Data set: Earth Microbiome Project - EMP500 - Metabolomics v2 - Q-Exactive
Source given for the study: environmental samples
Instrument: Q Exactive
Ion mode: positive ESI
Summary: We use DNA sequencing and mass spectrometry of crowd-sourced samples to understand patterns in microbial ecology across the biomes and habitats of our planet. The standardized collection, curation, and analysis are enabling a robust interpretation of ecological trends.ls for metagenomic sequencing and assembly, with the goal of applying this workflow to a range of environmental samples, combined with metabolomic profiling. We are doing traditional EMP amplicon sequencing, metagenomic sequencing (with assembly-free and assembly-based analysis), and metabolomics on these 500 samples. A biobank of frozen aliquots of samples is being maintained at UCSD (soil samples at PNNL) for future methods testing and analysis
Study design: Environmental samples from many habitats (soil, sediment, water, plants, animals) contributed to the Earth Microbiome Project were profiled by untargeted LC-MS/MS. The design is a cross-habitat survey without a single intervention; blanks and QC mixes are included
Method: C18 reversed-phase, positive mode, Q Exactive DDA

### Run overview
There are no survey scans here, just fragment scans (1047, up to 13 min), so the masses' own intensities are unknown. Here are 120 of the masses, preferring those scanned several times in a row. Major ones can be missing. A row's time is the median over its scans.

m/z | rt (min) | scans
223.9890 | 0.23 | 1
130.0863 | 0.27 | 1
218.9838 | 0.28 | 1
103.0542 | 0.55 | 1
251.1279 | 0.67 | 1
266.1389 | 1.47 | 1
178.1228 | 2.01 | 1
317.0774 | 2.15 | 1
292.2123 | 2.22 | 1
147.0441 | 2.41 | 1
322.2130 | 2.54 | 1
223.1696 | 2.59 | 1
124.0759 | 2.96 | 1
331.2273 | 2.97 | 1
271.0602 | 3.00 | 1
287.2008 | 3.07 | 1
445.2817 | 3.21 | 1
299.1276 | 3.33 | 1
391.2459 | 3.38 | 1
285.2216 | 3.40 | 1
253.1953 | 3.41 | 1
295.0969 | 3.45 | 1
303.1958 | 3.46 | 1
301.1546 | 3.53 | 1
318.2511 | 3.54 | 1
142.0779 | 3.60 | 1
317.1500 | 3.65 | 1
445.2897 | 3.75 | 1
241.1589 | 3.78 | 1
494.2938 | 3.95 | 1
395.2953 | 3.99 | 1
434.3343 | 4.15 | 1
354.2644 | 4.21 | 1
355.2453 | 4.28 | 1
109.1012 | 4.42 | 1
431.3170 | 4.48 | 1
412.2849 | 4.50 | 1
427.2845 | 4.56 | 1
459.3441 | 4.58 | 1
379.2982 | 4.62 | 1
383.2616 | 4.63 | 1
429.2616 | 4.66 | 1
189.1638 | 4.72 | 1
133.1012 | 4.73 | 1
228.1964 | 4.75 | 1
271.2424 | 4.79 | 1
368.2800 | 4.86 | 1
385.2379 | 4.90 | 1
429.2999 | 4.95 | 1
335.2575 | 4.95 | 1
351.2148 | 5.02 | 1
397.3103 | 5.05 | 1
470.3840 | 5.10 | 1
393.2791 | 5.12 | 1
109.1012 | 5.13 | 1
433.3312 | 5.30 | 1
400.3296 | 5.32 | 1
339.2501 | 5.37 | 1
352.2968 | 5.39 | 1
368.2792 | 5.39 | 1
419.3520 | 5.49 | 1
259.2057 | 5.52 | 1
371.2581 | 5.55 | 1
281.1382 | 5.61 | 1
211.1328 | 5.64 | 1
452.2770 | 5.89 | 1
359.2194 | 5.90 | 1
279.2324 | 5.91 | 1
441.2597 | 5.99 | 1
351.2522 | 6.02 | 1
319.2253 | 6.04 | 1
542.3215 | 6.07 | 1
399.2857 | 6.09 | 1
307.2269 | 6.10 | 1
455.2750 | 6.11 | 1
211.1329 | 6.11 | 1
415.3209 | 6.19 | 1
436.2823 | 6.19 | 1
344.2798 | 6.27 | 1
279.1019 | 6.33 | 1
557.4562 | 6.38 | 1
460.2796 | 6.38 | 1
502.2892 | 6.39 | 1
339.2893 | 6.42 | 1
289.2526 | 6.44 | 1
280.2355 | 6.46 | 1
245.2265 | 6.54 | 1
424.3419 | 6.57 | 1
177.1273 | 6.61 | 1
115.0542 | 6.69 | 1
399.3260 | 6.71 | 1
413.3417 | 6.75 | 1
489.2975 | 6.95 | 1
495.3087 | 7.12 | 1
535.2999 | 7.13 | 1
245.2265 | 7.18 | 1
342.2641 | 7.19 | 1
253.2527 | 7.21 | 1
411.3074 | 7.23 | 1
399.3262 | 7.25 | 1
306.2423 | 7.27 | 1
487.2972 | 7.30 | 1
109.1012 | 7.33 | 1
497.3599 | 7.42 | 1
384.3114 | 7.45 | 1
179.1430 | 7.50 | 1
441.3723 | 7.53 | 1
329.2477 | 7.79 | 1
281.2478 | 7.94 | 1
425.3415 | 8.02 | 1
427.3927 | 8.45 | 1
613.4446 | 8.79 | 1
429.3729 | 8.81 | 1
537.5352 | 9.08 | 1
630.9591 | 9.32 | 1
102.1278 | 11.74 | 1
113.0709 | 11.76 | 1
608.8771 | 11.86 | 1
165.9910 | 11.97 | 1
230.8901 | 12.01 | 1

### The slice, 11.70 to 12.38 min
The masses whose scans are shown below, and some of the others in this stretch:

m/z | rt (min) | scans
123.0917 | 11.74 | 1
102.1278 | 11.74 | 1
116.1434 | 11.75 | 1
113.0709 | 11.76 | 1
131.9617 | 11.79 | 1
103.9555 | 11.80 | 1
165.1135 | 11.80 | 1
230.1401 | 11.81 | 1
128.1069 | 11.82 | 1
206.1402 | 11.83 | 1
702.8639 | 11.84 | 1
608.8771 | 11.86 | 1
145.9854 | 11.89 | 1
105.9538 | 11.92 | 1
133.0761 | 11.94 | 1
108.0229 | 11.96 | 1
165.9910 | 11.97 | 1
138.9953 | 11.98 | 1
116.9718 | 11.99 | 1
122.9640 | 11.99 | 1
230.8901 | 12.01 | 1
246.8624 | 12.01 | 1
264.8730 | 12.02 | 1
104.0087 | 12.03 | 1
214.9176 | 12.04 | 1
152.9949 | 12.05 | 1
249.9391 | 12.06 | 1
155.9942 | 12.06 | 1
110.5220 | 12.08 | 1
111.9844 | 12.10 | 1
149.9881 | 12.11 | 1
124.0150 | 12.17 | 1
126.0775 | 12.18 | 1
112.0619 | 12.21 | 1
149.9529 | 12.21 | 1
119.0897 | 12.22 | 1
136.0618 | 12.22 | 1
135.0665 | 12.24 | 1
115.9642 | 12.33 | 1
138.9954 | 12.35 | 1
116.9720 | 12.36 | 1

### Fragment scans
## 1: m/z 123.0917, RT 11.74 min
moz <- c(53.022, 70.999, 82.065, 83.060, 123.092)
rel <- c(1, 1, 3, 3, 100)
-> The ion is C7H11N2+. Estimated probability 1.00.
Fragment ions:
- 82.065: C5H8N+ (loss of C2H3N)
- 83.060: C4H7N2+ (loss of C3H4)
- 123.092: C7H11N2+ precursor

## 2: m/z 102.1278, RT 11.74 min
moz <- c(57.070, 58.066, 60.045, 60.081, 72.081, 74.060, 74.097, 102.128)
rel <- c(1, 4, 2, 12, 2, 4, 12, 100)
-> Tentative composition C6H16N+. Estimated probability 0.73.
Fragment ions:
- 57.070: C4H9+ (loss of C2H7N)
- 58.066: C3H8N+ (loss of C3H8)
- 60.081: C3H10N+ (loss of C3H6)
- 72.081: C4H10N+ (loss of C2H6)
- 74.097: C4H12N+ (loss of C2H4)
- 102.128: C6H16N+ precursor

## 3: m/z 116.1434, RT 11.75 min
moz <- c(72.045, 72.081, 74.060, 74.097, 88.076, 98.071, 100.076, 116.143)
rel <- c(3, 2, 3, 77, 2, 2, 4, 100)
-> C7H18N+; most likely C7H17N as [M+H]+. No structure assigned. Estimated probability 0.96. Likely class: Organonitrogen compounds.
Fragment ions:
- 74.097: C4H12N+ (loss of C3H6)
- 116.143: C7H18N+ precursor

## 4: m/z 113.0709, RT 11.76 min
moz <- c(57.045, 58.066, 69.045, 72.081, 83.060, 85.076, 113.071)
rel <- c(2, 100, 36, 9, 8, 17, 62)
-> The ion is C5H9N2O+. Estimated probability 1.00.
Fragment ions:
- 58.066: C3H8N+ (loss of C2HNO)
- 69.045: C3H5N2+ (loss of C2H4O)
- 83.060: C4H7N2+ (loss of CH2O)
- 85.076: C4H9N2+ (loss of CO)
- 113.071: C5H9N2O+ precursor

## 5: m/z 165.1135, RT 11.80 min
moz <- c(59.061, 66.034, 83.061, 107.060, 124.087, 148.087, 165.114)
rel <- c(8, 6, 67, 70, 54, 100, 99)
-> The ion is C8H13N4+. Estimated probability 1.00.
Fragment ions:
- 59.061: C2H7N2+
- 66.034: C4H4N+ (loss of C4H9N3)
- 83.061: C4H7N2+ (loss of C4H6N2)
- 107.060: C6H7N2+ (loss of C2H6N2)
- 124.087: C6H10N3+ (loss of C2H3N)
- 148.087: C8H10N3+ (loss of NH3)
- 165.114: C8H13N4+ precursor

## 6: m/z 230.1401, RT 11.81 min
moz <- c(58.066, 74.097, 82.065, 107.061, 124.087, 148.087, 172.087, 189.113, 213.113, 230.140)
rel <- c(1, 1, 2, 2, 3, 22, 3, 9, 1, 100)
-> The ion is C12H16N5+. Estimated probability 1.00. Likely class: Diazines.
Fragment ions:
- 58.066: C3H8N+
- 82.065: C5H8N+
- 107.061: C6H7N2+
- 124.087: C6H10N3+
- 148.087: C8H10N3+ (loss of C4H6N2)
- 172.087: C10H10N3+ (loss of C2H6N2)
- 189.113: C10H13N4+ (loss of C2H3N)
- 213.113: C12H13N4+ (loss of NH3)
- 230.140: C12H16N5+ precursor

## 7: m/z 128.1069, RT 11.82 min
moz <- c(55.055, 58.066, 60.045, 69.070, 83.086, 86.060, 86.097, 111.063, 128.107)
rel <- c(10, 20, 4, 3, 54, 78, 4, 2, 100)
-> The ion is C7H14NO+. Estimated probability 1.00.
Fragment ions:
- 55.055: C4H7+ (loss of C3H7NO)
- 58.066: C3H8N+ (loss of C4H6O)
- 60.045: C2H6NO+ (loss of C5H8)
- 69.070: C5H9+ (loss of C2H5NO)
- 83.086: C6H11+ (loss of CH3NO)
- 86.060: C4H8NO+ (loss of C3H6)
- 86.097: C5H12N+ (loss of C2H2O)
- 128.107: C7H14NO+ precursor

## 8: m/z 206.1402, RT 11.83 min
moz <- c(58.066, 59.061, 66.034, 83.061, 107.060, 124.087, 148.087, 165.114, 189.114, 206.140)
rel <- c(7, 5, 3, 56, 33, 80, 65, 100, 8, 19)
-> The ion is C10H16N5+. Estimated probability 1.00.
Fragment ions:
- 58.066: C3H8N+
- 59.061: C2H7N2+
- 83.061: C4H7N2+
- 107.060: C6H7N2+ (loss of C4H9N3)
- 124.087: C6H10N3+ (loss of C4H6N2)
- 148.087: C8H10N3+ (loss of C2H6N2)
- 165.114: C8H13N4+ (loss of C2H3N)
- 189.114: C10H13N4+ (loss of NH3)
- 206.140: C10H16N5+ precursor

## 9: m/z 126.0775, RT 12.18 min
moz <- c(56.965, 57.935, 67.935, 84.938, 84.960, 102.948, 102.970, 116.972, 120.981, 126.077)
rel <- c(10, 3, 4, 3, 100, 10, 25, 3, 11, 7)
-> Likely inorganic or metal-containing ion. Estimated probability 0.80.

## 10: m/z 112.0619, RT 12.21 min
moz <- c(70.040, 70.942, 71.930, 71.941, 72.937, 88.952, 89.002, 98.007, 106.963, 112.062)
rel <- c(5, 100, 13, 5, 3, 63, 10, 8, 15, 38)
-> Tentative composition C3H6N5+. Much of the strong signal is not assigned to this ion.

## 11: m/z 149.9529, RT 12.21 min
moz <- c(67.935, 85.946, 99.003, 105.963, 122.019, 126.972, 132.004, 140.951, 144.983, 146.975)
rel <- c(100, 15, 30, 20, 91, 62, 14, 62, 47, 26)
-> Likely inorganic or metal-containing ion. Estimated probability 0.80.

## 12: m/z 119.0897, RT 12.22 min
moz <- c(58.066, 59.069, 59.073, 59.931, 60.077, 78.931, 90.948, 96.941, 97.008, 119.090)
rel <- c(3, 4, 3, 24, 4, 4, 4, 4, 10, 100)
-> Precursor loses C2H4O2 to 59.069. No confident formula. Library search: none.

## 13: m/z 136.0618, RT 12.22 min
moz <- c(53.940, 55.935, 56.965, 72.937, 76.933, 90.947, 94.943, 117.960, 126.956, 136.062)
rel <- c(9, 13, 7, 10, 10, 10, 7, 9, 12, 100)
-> Likely inorganic or metal-containing ion. Estimated probability 0.80.

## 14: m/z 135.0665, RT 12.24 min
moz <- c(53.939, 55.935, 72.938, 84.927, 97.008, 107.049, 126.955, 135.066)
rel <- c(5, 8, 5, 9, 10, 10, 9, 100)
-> Tentative composition C6H7N4+. A better scan would help confirm this.

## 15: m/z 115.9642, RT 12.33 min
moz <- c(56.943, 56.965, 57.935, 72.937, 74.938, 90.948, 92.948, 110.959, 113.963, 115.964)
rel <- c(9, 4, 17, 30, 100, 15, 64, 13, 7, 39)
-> Likely inorganic or metal-containing ion. Estimated probability 0.80.

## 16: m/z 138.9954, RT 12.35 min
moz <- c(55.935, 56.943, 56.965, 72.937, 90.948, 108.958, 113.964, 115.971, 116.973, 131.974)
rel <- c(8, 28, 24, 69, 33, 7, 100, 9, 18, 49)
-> Likely inorganic or metal-containing ion. Estimated probability 0.80.

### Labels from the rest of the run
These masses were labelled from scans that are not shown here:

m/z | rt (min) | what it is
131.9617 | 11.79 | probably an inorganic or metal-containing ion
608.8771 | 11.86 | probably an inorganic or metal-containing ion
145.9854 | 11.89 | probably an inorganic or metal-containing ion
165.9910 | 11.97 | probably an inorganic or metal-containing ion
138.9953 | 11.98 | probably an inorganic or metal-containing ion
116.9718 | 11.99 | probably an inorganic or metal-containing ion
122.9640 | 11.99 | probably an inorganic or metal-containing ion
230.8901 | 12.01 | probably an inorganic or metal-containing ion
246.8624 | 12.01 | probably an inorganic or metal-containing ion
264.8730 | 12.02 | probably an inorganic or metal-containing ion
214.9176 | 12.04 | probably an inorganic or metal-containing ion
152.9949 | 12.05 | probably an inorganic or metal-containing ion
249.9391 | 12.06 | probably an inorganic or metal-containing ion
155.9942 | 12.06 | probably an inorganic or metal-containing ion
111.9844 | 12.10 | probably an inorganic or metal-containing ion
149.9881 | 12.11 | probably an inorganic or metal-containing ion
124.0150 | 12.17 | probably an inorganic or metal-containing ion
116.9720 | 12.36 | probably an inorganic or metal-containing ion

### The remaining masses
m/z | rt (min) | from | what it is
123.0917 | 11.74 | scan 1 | C7H11N2+
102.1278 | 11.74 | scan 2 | tentatively C6H16N+
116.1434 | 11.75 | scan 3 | probably C7H17N [M+H]+
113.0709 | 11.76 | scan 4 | C5H9N2O+
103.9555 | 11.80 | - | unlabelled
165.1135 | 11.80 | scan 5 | C8H13N4+
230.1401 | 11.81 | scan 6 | C12H16N5+
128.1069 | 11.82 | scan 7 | C7H14NO+
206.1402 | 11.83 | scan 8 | C10H16N5+
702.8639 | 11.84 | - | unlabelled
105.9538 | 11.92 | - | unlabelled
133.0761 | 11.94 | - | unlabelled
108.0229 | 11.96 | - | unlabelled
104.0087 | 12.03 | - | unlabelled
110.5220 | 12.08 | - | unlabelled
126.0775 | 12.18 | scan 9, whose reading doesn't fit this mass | unlabelled
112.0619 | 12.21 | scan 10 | tentatively C3H6N5+ (the spectrum may be mixed)
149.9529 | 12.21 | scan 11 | probably an inorganic or metal-containing ion
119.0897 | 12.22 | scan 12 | unlabelled
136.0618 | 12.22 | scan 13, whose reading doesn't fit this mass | unlabelled
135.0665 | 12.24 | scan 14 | tentatively C6H7N4+
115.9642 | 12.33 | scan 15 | probably an inorganic or metal-containing ion
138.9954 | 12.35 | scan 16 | probably an inorganic or metal-containing ion